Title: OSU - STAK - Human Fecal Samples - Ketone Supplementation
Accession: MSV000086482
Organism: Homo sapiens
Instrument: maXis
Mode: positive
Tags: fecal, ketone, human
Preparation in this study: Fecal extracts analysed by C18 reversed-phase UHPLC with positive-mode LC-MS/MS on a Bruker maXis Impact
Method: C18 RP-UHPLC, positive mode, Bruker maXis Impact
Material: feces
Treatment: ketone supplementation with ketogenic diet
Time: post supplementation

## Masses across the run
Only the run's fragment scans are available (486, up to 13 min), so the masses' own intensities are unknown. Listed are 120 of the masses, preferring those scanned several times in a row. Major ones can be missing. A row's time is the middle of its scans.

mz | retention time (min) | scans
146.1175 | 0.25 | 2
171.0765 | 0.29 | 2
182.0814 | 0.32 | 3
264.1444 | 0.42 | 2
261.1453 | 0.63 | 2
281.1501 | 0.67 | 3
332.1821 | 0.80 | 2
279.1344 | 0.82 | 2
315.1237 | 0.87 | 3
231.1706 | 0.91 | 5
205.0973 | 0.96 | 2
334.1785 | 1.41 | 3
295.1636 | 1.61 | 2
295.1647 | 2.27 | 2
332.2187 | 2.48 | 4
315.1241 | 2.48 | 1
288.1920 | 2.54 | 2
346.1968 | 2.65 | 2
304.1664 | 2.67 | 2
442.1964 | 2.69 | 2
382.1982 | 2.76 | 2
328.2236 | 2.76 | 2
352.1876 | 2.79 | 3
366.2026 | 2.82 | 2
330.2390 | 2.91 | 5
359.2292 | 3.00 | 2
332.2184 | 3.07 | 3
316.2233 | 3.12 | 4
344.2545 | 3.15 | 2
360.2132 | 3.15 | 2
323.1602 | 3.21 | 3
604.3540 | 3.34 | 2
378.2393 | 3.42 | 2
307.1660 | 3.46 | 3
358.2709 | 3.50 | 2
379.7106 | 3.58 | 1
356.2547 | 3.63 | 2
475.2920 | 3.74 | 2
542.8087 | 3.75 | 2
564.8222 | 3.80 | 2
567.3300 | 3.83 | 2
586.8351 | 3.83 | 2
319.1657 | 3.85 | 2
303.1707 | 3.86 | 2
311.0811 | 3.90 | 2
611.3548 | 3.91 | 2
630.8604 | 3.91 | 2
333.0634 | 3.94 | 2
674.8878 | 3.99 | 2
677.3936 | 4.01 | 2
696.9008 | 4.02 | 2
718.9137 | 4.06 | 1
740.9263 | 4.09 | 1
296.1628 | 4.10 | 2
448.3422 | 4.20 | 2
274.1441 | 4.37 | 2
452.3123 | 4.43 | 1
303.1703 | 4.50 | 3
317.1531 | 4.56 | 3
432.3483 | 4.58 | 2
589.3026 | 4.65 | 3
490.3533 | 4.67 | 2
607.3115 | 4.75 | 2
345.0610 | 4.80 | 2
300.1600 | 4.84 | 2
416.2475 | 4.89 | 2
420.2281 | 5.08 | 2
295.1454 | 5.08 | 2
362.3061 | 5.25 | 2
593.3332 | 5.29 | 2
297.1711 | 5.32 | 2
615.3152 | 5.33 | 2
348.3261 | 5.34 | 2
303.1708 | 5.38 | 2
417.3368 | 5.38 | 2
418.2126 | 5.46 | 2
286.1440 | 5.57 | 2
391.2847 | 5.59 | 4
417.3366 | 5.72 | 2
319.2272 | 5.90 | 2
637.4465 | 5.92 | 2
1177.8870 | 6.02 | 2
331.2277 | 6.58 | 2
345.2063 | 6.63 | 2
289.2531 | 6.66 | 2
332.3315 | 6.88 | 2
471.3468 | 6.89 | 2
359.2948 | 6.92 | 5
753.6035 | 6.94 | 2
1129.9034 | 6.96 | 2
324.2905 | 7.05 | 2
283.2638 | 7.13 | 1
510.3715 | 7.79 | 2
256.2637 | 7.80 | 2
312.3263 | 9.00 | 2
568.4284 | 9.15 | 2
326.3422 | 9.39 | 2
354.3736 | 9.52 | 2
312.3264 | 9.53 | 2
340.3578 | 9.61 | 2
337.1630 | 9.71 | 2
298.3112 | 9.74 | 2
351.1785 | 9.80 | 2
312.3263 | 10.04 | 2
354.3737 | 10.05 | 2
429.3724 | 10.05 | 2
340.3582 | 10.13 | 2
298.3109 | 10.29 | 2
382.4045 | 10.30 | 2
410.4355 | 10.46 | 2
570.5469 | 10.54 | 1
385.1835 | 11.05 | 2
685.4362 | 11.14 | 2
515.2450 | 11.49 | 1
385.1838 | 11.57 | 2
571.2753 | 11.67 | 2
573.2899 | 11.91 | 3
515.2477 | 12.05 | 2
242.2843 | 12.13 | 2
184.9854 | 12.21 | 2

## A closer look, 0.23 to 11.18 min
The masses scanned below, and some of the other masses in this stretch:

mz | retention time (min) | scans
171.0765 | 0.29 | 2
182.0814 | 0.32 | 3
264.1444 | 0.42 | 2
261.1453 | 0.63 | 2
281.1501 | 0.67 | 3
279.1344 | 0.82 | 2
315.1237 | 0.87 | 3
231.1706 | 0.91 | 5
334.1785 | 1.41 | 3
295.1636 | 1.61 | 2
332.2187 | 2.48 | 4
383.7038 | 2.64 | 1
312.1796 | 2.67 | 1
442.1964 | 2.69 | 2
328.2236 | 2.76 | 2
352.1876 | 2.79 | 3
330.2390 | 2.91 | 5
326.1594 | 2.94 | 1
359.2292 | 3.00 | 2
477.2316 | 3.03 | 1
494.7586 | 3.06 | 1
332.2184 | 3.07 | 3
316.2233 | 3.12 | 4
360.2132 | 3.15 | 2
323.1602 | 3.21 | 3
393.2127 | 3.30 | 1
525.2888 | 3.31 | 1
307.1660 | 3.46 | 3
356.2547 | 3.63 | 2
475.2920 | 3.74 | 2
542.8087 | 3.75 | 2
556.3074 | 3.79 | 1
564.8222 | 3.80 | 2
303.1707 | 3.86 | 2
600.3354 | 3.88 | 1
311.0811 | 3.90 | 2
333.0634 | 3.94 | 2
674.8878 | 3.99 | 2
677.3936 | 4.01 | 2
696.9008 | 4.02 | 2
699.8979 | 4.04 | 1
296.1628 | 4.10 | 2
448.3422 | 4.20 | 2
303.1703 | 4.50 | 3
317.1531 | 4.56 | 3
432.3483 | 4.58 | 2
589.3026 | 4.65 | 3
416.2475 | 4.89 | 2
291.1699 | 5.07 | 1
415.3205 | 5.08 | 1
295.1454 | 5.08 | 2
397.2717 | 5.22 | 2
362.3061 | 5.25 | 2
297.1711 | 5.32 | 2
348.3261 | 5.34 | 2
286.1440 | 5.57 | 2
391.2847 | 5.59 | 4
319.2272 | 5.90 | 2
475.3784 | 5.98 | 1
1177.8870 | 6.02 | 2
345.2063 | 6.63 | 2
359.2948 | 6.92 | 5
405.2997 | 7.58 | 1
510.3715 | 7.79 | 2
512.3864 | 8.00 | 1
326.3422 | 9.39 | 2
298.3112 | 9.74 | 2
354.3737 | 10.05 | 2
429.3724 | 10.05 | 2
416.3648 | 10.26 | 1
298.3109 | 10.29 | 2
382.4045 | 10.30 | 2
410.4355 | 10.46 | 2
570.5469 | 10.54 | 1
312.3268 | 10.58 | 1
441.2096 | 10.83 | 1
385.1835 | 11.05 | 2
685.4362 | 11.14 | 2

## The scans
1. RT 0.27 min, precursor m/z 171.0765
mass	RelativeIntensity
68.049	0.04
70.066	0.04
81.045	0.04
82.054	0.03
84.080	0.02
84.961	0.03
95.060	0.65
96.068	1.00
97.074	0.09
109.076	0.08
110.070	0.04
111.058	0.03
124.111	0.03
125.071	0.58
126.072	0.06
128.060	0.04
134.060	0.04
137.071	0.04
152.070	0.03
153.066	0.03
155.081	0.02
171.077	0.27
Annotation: [M+H]+ of C7H10N2O3; best candidate, uncertain: 1-methyl-5-imidazolelactic acid, Cn1cncc1CC(O)C(=O)O. Confidence 0.62. Class: Azoles.
Chance of each structure for C7H10N2O3 [M+H]+:
- 0.62 1-methyl-5-imidazolelactic acid, Cn1cncc1CC(O)C(=O)O
- 0.07 2-hydroxy-3-(1-methylimidazol-4-yl)propanoic acid, Cn1cnc(CC(O)C(=O)O)c1
- 0.31 other
Annotated peaks:
- 171.077 C7H11N2O3+ precursor
- 125.071 C6H9N2O+ (loss of CH2O2)
- 109.076 C6H9N2+ (loss of CH2O3)
- 95.060 C5H7N2+ (loss of C2H4O3)
- 81.045 C4H5N2+ (loss of C3H6O3)
- 68.049 C4H6N+

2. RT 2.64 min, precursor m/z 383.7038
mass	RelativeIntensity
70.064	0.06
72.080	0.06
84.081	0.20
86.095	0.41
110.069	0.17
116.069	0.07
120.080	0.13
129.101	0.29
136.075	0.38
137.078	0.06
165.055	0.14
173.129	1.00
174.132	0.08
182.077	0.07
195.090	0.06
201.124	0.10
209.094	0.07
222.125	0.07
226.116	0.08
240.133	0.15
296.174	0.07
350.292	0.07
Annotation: By mass alone: 136.075 C8H10NO+, 72.080 C4H10N+.

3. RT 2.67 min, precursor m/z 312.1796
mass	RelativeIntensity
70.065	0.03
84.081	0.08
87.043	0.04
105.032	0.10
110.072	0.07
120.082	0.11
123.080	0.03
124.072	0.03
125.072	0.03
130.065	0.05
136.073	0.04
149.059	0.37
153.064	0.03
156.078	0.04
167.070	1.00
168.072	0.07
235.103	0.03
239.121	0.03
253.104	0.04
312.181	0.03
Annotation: Likely formula C16H26NO5 ([M]+, ion C16H26NO5+). Confidence 0.78.
Chance of each structure for C16H26NO5 [M]+:
- 0.16 COc1cc(CCC(=O)OCC[N+](C)(C)C)cc(OC)c1O (in silico)
- 0.84 other
Annotated peaks:
- 312.181 C16H26NO5+ precursor
- 167.070 C9H11O3+
- 149.059 C9H9O2+
- 130.065 C9H8N+
- 105.032 C7H5O+
- 84.081 C5H10N+

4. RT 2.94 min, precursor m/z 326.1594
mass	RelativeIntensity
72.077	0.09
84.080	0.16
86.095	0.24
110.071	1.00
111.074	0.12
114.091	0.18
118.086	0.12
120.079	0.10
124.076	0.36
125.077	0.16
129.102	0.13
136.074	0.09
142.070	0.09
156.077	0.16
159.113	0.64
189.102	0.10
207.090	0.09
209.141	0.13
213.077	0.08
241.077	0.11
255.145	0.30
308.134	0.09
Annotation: Ion formula probably C16H24NO6+. This spectrum alone may not be enough to confirm it. Much of the strong signal is not assigned to this ion.

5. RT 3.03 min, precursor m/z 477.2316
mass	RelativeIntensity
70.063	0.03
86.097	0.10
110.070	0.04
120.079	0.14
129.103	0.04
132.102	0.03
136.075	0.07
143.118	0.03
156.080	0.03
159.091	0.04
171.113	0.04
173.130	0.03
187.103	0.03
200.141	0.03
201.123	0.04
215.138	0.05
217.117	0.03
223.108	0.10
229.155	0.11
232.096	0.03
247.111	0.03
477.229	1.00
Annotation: By mass alone: 159.091 C10H11N2+, 156.080 C11H10N+, 143.118 C7H15N2O+, 136.075 C8H10NO+, 132.102 C6H14NO2+, 129.103 C6H13N2O+, 110.070 C5H8N3+, 86.097 C5H12N+.

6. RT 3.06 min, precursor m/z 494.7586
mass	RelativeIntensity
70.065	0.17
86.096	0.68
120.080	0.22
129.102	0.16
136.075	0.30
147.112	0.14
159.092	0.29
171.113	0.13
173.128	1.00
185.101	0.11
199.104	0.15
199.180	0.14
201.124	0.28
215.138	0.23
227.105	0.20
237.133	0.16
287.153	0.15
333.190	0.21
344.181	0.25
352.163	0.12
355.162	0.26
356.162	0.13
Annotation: By mass alone: 171.113 C8H15N2O2+, 159.092 C10H11N2+, 147.112 C6H15N2O2+, 136.075 C8H10NO+, 129.102 C6H13N2O+, 120.080 C8H10N+, 86.096 C5H12N+, 70.065 C4H8N+.

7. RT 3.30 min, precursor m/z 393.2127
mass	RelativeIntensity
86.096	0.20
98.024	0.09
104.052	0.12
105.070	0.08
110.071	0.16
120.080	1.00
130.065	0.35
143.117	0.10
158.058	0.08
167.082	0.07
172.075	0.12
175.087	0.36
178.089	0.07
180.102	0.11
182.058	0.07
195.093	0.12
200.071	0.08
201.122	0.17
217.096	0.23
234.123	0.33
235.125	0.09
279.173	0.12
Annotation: Likely formula C19H28N4O5 ([M+H]+, ion C19H29N4O5+). Confidence 0.92. Class: Polypeptides.
Annotated peaks:
- 279.173 C18H21N3+•
- 234.123 C12H16N3O2+
- 217.096 C12H13N2O2+
- 200.071 C12H10NO2+
- 180.102 C10H14NO2+
- 175.087 C10H11N2O+
- 172.075 C11H10NO+
- 167.082 C8H11N2O2+
- 143.117 C7H15N2O+
- 130.065 C9H8N+
- 120.080 C8H10N+
- 110.071 C5H8N3+
- 105.070 C8H9+
- 98.024 C4H4NO2+
- 86.096 C5H12N+

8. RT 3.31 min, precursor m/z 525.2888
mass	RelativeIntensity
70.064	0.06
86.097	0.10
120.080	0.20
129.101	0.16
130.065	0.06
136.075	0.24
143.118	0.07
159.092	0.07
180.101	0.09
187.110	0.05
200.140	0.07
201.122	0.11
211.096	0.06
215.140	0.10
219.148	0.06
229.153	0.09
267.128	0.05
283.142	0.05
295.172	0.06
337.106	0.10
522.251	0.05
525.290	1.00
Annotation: By mass alone: 143.118 C7H15N2O+, 130.065 C9H8N+, 70.064 C4H8N+.

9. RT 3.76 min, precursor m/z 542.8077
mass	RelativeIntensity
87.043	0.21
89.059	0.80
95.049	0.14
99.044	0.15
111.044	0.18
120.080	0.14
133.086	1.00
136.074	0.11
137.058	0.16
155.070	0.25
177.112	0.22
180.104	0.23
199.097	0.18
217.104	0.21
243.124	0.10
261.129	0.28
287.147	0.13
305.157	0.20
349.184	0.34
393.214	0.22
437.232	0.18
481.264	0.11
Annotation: By mass alone: 155.070 C8H11O3+, 133.086 C6H13O3+, 111.044 C6H7O2+, 99.044 C5H7O2+, 95.049 C6H7O+, 89.059 C4H9O2+.

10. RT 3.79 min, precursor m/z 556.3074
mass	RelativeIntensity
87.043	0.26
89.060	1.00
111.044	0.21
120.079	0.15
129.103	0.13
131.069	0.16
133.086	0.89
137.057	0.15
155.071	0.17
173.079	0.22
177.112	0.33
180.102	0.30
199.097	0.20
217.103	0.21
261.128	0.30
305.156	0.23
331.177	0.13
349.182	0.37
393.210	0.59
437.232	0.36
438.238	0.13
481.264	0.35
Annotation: By mass alone: 133.086 C6H13O3+, 111.044 C6H7O2+, 89.060 C4H9O2+, 87.043 C4H7O2+.

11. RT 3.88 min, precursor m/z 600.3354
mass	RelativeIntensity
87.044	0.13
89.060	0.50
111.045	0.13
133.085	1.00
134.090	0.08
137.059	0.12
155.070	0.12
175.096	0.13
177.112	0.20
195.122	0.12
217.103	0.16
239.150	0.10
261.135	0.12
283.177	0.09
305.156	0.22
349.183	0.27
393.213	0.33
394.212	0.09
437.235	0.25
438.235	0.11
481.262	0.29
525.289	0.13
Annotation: By mass alone: 155.070 C8H11O3+, 133.085 C6H13O3+, 89.060 C4H9O2+, 87.044 C4H7O2+.

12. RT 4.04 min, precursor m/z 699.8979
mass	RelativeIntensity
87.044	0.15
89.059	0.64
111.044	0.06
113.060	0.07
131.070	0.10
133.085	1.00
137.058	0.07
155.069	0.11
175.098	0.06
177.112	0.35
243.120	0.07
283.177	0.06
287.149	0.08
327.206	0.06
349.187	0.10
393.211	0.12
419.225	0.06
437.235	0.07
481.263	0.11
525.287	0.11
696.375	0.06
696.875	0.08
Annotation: By mass alone: 133.085 C6H13O3+, 131.070 C6H11O3+, 113.060 C6H9O2+, 111.044 C6H7O2+, 89.059 C4H9O2+, 87.044 C4H7O2+.

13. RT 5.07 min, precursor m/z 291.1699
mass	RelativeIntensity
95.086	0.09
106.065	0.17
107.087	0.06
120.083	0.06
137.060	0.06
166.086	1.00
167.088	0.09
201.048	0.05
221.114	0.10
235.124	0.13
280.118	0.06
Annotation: Ion formula probably C16H23N2O3+. Confidence 0.64. Class: Benzene and substituted derivatives.
Annotated peaks:
- 166.086 C9H12NO2+
- 137.060 C8H9O2+
- 106.065 C7H8N+
- 95.086 C7H11+

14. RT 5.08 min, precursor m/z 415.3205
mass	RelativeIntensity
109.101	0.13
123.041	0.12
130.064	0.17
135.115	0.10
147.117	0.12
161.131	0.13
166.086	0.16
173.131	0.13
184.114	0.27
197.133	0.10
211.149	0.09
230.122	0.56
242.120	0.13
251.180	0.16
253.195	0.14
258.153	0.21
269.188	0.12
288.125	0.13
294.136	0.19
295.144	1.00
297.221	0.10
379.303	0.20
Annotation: Ion formula probably C27H43O3+. Much of the strong signal is not assigned to this ion.

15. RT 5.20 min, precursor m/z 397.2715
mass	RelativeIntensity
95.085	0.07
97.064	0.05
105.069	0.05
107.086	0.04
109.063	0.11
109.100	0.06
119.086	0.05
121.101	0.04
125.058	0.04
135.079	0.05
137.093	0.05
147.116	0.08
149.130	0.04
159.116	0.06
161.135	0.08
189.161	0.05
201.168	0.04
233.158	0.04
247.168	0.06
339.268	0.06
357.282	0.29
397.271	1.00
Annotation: Likely formula C24H38O3 ([M+Na]+, ion C24H38NaO3+).

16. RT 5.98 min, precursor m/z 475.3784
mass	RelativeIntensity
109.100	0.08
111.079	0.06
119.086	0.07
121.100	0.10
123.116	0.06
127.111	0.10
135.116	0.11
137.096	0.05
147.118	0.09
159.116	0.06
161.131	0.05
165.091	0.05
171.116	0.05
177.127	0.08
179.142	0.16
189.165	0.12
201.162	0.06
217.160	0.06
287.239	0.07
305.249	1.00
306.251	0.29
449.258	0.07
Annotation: Ion formula probably C30H51O4+. Another ion of the same compound would help confirm this.

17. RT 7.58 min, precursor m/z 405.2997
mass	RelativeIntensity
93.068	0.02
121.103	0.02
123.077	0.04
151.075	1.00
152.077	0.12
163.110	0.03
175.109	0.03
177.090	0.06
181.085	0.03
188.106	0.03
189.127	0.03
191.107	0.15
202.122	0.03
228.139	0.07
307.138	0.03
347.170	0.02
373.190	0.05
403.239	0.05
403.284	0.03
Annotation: [M+H]+ of C25H40O4; a weak lead is 11'-Carboxy-gamma-chromanol, Cc1c(O)cc2c(c1C)OC(C)(CCCC(C)CCCC(C)CCC(=O)O)CC2 or something close to it. This scan alone may not settle the call. Confidence 0.64.
Annotated peaks:
- 177.090 C11H13O2+
- 151.075 C9H11O2+

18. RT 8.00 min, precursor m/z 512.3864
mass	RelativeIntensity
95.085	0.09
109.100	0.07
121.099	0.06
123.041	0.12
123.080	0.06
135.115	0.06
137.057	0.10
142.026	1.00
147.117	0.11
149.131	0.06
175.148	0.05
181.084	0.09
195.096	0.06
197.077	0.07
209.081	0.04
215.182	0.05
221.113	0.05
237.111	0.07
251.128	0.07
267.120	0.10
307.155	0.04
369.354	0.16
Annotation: By mass alone: 147.117 C11H15+, 123.080 C8H11O+, 95.085 C7H11+.

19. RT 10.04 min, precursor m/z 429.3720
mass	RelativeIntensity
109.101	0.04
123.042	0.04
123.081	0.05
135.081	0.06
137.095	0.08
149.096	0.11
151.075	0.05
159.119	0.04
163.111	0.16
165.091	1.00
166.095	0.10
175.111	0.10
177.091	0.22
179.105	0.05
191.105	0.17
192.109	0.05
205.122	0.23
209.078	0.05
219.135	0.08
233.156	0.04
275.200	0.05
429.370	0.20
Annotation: Ion formula probably C29H49O2+. Confidence 0.58.
Annotated peaks:
- 429.370 C29H49O2+ precursor
- 275.200 C18H27O2+
- 205.122 C13H17O2+
- 177.091 C11H13O2+
- 175.111 C12H15O+
- 165.091 C10H13O2+
- 163.111 C11H15O+
- 151.075 C9H11O2+
- 149.096 C10H13O+
- 137.095 C9H13O+
- 123.081 C8H11O+
- 109.101 C8H13+

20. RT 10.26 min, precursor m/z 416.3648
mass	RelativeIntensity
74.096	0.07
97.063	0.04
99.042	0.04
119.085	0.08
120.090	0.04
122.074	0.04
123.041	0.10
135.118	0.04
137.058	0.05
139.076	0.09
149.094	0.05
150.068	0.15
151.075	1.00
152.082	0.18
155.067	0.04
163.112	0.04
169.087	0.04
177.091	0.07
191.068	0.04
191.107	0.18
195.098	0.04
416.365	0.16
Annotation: By mass alone: 151.075 C9H11O2+, 119.085 C9H11+, 74.096 C4H12N+. Formula candidates: C24H51NO2P+ 0.11.

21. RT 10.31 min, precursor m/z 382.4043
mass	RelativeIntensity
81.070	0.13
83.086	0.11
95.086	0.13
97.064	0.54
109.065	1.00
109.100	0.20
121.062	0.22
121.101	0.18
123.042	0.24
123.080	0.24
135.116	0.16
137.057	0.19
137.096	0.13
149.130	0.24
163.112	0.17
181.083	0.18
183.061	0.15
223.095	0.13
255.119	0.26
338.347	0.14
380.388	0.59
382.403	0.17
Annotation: Ion formula probably C25H52NO+.

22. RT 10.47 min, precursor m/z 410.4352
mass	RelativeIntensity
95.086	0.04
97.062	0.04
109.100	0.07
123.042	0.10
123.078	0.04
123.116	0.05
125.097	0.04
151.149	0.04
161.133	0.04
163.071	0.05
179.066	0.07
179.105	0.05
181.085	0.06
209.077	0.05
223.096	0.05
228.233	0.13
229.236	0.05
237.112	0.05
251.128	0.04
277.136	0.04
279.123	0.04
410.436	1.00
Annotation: By mass alone: 161.133 C12H17+, 123.116 C9H15+, 109.100 C8H13+.

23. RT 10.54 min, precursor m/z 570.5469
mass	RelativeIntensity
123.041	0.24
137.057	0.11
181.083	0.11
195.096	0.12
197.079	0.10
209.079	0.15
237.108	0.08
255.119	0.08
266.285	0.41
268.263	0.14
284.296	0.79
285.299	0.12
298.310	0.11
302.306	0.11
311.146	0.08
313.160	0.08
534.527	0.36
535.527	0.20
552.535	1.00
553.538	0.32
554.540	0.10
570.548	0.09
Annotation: Losses from the precursor: H2O to 552.535.

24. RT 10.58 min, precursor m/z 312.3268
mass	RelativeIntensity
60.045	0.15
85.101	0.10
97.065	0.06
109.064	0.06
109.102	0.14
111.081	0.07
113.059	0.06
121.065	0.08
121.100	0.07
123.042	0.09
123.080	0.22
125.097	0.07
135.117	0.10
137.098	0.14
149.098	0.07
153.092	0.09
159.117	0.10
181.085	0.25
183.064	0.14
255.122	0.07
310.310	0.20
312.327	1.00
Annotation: Ion formula probably C20H42NO+. This scan alone may not settle the call.

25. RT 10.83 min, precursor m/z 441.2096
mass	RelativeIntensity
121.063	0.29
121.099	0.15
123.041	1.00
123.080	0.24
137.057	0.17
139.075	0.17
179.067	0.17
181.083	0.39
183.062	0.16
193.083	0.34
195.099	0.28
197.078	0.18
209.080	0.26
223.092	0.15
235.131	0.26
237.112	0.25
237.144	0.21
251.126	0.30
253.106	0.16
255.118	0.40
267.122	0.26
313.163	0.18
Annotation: By mass alone: 123.080 C8H11O+.

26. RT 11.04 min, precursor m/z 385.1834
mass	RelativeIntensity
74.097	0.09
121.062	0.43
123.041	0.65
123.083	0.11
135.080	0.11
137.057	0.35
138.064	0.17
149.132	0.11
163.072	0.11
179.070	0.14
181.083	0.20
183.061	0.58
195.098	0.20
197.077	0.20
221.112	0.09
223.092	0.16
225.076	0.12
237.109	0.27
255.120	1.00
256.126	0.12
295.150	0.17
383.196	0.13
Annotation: Ion formula probably C17H30NaO8+. Confidence 0.60.
Annotated peaks:
- 295.150 C14H24NaO5+ (loss of C3H6O3)
- 255.120 C11H20NaO5+
- 237.109 C11H18NaO4+
- 197.077 C8H14NaO4+
- 195.098 C9H16NaO3+
- 181.083 C8H14NaO3+
- 179.070 C10H11O3+
- 163.072 C8H12NaO2+
- 149.132 C11H17+
- 137.057 C6H10NaO2+
- 135.080 C9H11O+
- 123.041 C5H8NaO2+
- 121.062 C6H10NaO+

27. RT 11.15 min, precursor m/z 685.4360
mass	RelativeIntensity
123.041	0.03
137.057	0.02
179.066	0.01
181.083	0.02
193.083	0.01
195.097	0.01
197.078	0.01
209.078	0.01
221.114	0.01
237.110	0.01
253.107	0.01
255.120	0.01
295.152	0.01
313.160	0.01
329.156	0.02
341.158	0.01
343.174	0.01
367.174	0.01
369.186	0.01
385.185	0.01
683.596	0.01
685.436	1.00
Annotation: The ion is C42H63NaO4P+. Another ion of the same compound would help confirm this.

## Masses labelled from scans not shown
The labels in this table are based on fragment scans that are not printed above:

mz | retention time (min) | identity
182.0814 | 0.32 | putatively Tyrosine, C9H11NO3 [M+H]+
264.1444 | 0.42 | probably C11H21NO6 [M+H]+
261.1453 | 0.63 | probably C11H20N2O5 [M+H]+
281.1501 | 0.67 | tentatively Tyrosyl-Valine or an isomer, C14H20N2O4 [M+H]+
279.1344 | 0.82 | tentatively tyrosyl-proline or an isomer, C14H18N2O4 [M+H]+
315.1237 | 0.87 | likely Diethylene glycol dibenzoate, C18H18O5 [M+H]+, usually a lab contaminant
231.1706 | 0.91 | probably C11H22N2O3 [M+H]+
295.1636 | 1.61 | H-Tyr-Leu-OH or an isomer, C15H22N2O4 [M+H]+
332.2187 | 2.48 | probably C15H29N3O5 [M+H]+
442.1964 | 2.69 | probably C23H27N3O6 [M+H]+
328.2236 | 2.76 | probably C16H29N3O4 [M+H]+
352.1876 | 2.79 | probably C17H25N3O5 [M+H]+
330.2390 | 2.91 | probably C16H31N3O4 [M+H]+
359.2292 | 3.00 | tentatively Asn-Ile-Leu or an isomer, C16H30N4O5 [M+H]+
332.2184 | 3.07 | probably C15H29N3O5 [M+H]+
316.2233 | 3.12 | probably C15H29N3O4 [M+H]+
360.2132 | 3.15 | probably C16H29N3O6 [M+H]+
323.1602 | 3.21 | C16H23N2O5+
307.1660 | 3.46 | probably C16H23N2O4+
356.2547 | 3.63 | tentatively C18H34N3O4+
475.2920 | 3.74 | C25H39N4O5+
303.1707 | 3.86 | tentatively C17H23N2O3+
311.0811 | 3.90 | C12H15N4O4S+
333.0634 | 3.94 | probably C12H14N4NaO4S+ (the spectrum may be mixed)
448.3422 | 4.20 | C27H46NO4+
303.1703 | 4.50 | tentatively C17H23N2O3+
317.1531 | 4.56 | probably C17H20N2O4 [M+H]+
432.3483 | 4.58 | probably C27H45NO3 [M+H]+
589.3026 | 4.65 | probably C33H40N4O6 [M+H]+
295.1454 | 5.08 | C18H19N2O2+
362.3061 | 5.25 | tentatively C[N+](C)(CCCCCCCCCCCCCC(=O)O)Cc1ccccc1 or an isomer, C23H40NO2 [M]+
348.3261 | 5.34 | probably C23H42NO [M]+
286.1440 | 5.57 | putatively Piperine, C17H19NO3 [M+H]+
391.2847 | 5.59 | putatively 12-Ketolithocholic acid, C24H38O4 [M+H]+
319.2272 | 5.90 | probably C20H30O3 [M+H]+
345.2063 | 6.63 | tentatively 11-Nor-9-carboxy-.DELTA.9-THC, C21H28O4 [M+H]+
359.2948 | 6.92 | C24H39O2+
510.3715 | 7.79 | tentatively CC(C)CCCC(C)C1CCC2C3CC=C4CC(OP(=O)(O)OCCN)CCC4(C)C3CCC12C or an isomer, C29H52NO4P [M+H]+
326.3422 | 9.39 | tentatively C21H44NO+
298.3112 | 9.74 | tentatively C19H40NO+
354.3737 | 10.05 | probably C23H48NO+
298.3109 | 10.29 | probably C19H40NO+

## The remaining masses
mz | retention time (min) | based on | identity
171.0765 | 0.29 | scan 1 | tentatively 1-methyl-5-imidazolelactic acid, C7H10N2O3 [M+H]+
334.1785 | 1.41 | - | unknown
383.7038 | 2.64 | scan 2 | unknown
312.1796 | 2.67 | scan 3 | probably C16H26NO5 [M]+
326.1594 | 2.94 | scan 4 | tentatively C16H24NO6+ (the spectrum may be mixed)
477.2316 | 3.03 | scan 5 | unknown
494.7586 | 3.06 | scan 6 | unknown
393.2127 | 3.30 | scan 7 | probably C19H28N4O5 [M+H]+
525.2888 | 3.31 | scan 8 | unknown
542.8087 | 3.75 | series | probably a PEG-type polymer or detergent, one of a series 44.026 Da apart in neutral mass
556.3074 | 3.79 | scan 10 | unknown
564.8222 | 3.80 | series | probably a PEG-type polymer or detergent, one of a series 44.026 Da apart in neutral mass
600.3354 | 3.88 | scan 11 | unknown
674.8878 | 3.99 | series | probably a PEG-type polymer or detergent, one of a series 44.026 Da apart in neutral mass
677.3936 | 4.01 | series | probably a PEG-type polymer or detergent, one of a series 44.026 Da apart in neutral mass
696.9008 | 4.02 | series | probably a PEG-type polymer or detergent, one of a series 44.026 Da apart in neutral mass
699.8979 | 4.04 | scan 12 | unknown
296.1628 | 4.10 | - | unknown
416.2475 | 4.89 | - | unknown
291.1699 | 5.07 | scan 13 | tentatively C16H23N2O3+
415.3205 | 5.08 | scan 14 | tentatively C27H43O3+ (the spectrum may be mixed)
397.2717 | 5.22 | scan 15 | probably C24H38O3 [M+Na]+
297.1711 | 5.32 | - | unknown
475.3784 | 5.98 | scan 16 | tentatively C30H51O4+
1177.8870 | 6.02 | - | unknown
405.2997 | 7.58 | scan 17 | tentatively 11'-Carboxy-gamma-chromanol or an isomer, C25H40O4 [M+H]+
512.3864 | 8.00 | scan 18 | unknown
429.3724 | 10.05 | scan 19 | tentatively C29H49O2+
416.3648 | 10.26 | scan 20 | unknown
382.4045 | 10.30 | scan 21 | tentatively C25H52NO+
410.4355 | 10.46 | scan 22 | unknown
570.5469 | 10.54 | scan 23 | unknown
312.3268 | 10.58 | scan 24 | tentatively C20H42NO+
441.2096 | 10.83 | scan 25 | unknown
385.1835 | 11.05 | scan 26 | tentatively C17H30NaO8+
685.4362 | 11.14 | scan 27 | probably C42H63NaO4P+